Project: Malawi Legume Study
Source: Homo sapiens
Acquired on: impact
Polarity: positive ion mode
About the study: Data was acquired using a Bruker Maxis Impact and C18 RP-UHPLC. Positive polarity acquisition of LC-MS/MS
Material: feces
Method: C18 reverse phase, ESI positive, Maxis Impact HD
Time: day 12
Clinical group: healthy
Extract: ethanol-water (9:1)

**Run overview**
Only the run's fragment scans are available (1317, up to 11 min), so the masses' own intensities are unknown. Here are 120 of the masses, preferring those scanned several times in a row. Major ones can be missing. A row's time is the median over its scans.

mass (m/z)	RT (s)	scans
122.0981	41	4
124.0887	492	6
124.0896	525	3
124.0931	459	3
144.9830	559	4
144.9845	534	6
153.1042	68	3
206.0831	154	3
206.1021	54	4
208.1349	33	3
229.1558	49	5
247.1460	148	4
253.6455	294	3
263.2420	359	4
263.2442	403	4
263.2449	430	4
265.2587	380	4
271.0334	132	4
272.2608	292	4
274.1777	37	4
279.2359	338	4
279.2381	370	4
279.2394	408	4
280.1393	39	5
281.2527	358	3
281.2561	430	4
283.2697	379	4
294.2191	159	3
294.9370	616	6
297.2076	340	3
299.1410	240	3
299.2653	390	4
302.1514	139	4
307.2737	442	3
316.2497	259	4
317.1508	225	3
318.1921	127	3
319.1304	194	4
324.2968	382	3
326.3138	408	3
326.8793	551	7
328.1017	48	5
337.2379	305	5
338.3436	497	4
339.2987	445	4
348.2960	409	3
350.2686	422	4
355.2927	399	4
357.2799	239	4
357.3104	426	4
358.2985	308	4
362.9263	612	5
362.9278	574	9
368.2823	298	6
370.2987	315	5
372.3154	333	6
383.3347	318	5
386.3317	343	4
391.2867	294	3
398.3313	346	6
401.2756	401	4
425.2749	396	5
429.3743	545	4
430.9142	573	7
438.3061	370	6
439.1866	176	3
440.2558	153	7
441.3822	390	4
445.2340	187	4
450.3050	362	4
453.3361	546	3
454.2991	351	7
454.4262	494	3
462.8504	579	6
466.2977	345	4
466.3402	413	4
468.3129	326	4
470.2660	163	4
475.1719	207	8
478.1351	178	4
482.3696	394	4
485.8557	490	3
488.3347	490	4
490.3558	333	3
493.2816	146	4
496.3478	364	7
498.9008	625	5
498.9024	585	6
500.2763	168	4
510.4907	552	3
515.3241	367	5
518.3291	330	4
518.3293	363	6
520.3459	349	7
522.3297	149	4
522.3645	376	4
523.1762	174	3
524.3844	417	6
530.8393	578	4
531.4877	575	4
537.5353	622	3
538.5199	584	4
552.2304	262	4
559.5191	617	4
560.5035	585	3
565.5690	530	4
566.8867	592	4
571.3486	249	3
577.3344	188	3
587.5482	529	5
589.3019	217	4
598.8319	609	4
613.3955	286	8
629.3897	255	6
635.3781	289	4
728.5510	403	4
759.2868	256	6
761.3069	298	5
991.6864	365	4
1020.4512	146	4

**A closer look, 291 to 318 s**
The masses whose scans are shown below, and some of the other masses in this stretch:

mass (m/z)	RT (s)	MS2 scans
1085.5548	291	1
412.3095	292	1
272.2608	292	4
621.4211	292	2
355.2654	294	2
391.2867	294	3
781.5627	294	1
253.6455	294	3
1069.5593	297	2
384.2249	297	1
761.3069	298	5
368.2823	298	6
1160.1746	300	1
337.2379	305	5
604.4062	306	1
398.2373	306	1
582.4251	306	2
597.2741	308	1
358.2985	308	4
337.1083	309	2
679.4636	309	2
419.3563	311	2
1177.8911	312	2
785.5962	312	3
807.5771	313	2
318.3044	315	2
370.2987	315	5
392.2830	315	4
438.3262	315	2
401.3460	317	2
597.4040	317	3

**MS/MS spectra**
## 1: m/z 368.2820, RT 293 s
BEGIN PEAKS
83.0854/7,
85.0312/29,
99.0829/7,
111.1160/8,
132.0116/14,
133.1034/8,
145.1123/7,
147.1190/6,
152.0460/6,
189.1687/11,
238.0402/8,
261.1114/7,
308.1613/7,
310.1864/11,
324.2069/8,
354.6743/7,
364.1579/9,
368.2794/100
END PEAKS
Ion formula C21H38NO4+; adduct and structure open. This scan alone may not settle the call.

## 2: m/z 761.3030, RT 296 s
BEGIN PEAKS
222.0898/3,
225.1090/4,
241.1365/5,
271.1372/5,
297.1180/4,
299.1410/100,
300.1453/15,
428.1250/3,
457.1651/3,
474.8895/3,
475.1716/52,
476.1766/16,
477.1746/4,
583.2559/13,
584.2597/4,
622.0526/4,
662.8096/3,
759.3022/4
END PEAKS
Ion formula probably C39H45N4O12+.

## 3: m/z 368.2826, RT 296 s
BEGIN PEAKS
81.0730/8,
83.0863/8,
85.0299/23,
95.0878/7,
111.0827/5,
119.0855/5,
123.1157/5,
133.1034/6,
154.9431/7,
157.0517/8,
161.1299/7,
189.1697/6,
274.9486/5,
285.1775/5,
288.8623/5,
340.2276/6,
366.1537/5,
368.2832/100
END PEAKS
Small ions: 119.0855 C9H11+, 83.0863 C6H11+.

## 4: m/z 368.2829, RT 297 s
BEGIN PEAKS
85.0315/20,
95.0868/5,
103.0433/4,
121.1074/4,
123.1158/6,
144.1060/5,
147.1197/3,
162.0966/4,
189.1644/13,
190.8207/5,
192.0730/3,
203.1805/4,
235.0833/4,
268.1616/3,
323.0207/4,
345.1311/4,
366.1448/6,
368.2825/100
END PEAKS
Ion formula probably C21H38NO4+. This scan alone may not settle the call.

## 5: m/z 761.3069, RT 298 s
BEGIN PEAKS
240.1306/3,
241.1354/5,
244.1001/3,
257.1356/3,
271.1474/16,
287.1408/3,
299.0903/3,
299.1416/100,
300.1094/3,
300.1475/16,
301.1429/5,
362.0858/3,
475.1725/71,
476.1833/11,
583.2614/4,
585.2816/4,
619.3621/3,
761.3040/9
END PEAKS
Fragments: 271.1474 C21H19+, 241.1354 C15H17N2O+. Ion formula probably C39H45N4O12+.
Candidates for C39H44N4O12 [M+H]+, with the chance of each:
  Bilirubin glucuronide, C=CC1=C(C)C(=Cc2[nH]c(Cc3[nH]c(C=C4NC(=O)C(C)=C4C=C)c(C)c3CCC(=O)O)c(CCC(=O)OC3OC(C(=O)O)C(O)C(O)C3O)c2C)NC1=O (27%)
  mono(glucosyluronic acid)bilirubin, C=CC1=C(C)C(=Cc2[nH]c(Cc3[nH]c(C=C4NC(=O)C(C)=C4C=C)c(C)c3CCC(=O)OC3OC(C(=O)O)C(O)C(O)C3O)c(CCC(=O)O)c2C)NC1=O (24%)
  C=CC1=C(C)C(=Cc2[nH]c(Cc3[nH]c(C=C4NC(=O)C(C)=C4C=C)c(C)c3CCC(=O)OC3C(O)C(O)OC(C(=O)O)C3O)c(CCC(=O)O)c2C)NC1=O (6%)
  C=CC1=C(C)C(=Cc2[nH]c(Cc3[nH]c(C=C4NC(=O)C(C)=C4C=C)c(C)c3CCC(=O)O)c(CCC(=O)OC3C(O)C(O)OC(C(=O)O)C3O)c2C)NC1=O (6%)
  C=CC1=C(C)C(=Cc2[nH]c(Cc3[nH]c(C=C4NC(=O)C(C)=C4C=C)c(C)c3CCC(=O)O)c(CCC(=O)OC3C(O)OC(C(=O)O)C(O)C3O)c2C)NC1=O (4%)
  none of these (33%)

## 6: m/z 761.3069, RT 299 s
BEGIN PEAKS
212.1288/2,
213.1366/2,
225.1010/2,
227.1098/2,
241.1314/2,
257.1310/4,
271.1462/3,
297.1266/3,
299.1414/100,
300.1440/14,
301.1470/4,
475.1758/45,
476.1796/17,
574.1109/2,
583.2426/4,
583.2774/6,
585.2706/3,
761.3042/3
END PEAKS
[M+H]+ of C39H44N4O12; a weak lead is Bilirubin glucuronide, C=CC1=C(C)C(=Cc2[nH]c(Cc3[nH]c(C=C4NC(=O)C(C)=C4C=C)c(C)c3CCC(=O)O)c(CCC(=O)OC3OC(C(=O)O)C(O)C(O)C3O)c2C)NC1=O or something close to it. Class: Tetrapyrroles and derivatives.
Candidates for C39H44N4O12 [M+H]+, with the chance of each:
  Bilirubin glucuronide, C=CC1=C(C)C(=Cc2[nH]c(Cc3[nH]c(C=C4NC(=O)C(C)=C4C=C)c(C)c3CCC(=O)O)c(CCC(=O)OC3OC(C(=O)O)C(O)C(O)C3O)c2C)NC1=O (23%)
  mono(glucosyluronic acid)bilirubin, C=CC1=C(C)C(=Cc2[nH]c(Cc3[nH]c(C=C4NC(=O)C(C)=C4C=C)c(C)c3CCC(=O)OC3OC(C(=O)O)C(O)C(O)C3O)c(CCC(=O)O)c2C)NC1=O (21%)
  C=CC1=C(C)C(=Cc2[nH]c(Cc3[nH]c(C=C4NC(=O)C(C)=C4C=C)c(C)c3CCC(=O)O)c(CCC(=O)OC3C(O)C(O)OC(C(=O)O)C3O)c2C)NC1=O (3%)
  C=CC1=C(C)C(=Cc2[nH]c(Cc3[nH]c(C=C4NC(=O)C(C)=C4C=C)c(C)c3CCC(=O)O)c(CCC(=O)OC3C(O)OC(C(=O)O)C(O)C3O)c2C)NC1=O (3%)
  none of these (50%)

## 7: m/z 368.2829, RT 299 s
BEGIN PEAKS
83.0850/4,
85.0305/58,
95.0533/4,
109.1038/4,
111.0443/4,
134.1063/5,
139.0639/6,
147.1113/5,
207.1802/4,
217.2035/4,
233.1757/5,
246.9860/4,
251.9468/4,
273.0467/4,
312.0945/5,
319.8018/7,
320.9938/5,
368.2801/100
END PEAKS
Ion formula probably C21H38NO4+. This scan alone may not settle the call.

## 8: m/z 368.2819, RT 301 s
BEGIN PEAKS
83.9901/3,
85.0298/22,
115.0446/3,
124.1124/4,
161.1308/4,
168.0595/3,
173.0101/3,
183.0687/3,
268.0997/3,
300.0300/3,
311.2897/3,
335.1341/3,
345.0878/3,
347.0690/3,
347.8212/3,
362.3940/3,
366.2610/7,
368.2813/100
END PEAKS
Ion formula probably C21H38NO4+. This scan alone may not settle the call.

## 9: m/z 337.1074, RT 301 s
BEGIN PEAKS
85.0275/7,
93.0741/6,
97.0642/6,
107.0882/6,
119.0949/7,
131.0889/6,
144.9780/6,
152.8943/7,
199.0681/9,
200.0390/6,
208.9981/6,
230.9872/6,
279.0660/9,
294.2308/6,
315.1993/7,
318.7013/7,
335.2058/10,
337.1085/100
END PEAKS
Ion formula C20H17O5+; adduct and structure open. This scan alone may not settle the call.

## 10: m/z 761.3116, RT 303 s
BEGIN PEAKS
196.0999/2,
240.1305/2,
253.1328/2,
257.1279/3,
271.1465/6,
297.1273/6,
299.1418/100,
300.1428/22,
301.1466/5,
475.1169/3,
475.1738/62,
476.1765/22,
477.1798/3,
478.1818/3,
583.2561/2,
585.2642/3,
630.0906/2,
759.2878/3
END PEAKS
Ion formula probably C39H45N4O12+.

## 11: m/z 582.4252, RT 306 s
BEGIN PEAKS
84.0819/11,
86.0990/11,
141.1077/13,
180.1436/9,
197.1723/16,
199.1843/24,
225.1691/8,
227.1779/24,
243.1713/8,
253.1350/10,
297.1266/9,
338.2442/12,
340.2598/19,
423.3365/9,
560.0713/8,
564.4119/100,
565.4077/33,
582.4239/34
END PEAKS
Losses from the precursor: H2O to 564.4119. Small ions: 84.0819 C5H10N+.

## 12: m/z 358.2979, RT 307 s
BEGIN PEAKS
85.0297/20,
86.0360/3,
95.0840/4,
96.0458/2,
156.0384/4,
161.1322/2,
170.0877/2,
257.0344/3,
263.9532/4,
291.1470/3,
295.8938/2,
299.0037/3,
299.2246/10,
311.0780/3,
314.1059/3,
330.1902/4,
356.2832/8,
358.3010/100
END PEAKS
Losses from the precursor: C3H9N to 299.2246. Small ions: 85.0297 C4H5O2+.

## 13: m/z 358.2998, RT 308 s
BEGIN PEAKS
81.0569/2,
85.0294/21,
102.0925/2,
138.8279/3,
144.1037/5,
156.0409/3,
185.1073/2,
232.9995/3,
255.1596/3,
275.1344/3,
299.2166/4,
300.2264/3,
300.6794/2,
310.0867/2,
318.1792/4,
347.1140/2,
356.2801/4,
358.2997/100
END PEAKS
Small ions: 102.0925 C5H12NO+, 85.0294 C4H5O2+.

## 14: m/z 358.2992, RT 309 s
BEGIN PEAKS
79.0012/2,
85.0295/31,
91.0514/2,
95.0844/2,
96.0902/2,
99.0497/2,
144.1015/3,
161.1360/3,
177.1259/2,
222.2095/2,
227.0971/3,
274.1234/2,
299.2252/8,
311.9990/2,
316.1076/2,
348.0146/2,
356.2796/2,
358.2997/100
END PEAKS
Losses from the precursor: C3H9N to 299.2252. Small ions: 85.0295 C4H5O2+.

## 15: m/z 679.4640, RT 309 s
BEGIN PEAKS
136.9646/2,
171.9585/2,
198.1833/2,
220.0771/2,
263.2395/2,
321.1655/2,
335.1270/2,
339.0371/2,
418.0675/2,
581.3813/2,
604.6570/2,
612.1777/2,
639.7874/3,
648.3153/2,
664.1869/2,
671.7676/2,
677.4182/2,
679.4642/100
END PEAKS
Ion formula probably C33H68NaO12+. This ion alone may not settle the call.

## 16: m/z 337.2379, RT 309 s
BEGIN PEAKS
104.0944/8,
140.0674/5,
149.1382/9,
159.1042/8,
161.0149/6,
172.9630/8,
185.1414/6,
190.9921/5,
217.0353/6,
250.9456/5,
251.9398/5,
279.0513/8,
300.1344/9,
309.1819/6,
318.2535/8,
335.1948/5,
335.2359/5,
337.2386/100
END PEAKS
Ion formula probably C20H33O4+. This scan alone may not settle the call.

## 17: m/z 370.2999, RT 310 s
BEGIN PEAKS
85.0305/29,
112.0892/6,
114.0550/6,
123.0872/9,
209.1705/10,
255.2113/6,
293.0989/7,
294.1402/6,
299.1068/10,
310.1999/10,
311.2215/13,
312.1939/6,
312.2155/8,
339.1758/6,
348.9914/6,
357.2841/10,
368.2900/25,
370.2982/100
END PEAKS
Small ions: 114.0550 C5H8NO2+.

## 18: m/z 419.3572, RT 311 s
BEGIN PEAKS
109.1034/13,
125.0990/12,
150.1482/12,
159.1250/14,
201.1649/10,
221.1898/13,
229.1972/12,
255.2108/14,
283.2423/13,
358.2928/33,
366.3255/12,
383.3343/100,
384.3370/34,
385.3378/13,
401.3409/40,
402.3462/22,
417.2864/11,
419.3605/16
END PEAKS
Losses from the precursor: 2 H2O to 383.3343.

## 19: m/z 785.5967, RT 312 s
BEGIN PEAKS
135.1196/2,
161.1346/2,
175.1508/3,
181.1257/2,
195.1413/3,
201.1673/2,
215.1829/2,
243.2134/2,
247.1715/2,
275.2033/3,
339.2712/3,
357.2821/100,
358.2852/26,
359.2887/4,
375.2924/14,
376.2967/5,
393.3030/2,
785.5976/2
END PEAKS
Ion formula C48H81O8+; adduct and structure open. This scan alone may not settle the call.

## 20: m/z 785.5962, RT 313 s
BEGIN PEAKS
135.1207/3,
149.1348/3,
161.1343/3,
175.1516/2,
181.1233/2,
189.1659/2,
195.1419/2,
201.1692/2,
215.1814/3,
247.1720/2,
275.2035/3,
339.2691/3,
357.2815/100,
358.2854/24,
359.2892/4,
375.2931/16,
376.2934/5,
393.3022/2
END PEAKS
Ion formula C48H81O8+; adduct and structure open. This scan alone may not settle the call.

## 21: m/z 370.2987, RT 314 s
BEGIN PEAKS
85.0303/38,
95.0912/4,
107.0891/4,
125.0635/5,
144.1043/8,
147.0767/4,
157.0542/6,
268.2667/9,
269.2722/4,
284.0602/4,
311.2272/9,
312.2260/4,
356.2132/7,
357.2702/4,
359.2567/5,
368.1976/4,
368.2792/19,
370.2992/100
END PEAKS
Losses from the precursor: C3H9N to 311.2272.

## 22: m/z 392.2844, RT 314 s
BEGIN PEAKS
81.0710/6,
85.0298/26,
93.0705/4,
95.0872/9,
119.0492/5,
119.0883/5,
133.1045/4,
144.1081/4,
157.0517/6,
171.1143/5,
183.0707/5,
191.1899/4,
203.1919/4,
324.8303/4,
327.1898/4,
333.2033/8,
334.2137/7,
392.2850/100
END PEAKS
Small ions: 93.0705 C7H9+, 81.0710 C6H9+.

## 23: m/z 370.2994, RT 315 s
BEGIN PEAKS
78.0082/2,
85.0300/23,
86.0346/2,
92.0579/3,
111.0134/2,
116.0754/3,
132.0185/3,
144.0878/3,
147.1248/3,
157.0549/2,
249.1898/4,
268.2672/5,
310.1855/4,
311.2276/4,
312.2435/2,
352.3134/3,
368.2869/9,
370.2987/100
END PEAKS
Losses from the precursor: C3H9N to 311.2276. Small ions: 147.1248 C5H15N4O+.

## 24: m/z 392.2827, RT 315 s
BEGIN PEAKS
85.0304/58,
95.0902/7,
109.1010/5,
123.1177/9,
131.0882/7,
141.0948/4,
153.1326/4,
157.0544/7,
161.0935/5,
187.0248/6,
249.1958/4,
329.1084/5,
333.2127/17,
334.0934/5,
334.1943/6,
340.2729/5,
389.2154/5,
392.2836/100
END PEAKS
Small ions: 123.1177 C9H15+, 109.1010 C8H13+.

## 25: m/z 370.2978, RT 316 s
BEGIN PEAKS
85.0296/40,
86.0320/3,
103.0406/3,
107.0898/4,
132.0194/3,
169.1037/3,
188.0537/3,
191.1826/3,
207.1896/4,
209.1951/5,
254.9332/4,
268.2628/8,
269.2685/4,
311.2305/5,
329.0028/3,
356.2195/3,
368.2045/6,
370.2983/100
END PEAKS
Fragments: 268.2628 C17H34NO+, 85.0296 C4H5O2+. Ion formula probably C21H40NO4+.

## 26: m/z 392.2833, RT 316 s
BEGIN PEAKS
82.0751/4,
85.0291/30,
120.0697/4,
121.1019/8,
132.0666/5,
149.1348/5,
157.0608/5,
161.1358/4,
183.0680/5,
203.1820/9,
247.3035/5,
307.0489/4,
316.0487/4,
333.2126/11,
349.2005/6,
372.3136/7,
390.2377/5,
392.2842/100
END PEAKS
Small ions: 121.1019 C9H13+, 85.0291 C4H5O2+.

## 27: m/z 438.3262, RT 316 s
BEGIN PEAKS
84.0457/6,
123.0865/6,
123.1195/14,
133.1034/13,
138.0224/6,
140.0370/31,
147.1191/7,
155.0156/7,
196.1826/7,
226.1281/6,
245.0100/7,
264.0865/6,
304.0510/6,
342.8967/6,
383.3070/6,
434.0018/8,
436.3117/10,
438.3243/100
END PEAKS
Small ions: 84.0457 C4H6NO+.

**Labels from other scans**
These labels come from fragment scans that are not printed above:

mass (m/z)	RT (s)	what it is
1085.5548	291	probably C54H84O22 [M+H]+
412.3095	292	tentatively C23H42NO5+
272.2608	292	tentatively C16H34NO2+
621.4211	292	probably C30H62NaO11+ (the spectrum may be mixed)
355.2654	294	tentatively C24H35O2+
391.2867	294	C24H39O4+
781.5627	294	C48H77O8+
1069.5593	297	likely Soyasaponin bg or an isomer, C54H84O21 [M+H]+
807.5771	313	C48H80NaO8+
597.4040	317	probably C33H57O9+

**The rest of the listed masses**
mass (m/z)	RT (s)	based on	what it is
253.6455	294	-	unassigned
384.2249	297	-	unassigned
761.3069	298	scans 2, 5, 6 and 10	tentatively Bilirubin glucuronide or an isomer, C39H44N4O12 [M+H]+
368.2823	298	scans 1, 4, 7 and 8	probably C21H38NO4+
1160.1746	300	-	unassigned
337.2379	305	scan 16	tentatively C20H33O4+
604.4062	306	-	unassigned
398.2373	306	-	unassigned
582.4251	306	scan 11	unassigned
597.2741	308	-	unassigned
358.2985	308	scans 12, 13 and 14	unassigned
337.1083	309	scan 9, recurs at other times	probably C20H17O5+ (perhaps background, or a peak's tail)
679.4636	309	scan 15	tentatively C33H68NaO12+
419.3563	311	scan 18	unassigned
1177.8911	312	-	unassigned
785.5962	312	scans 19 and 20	probably C48H81O8+
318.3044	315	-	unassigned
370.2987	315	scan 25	tentatively C21H40NO4+
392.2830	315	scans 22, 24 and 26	unassigned
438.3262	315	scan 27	unassigned
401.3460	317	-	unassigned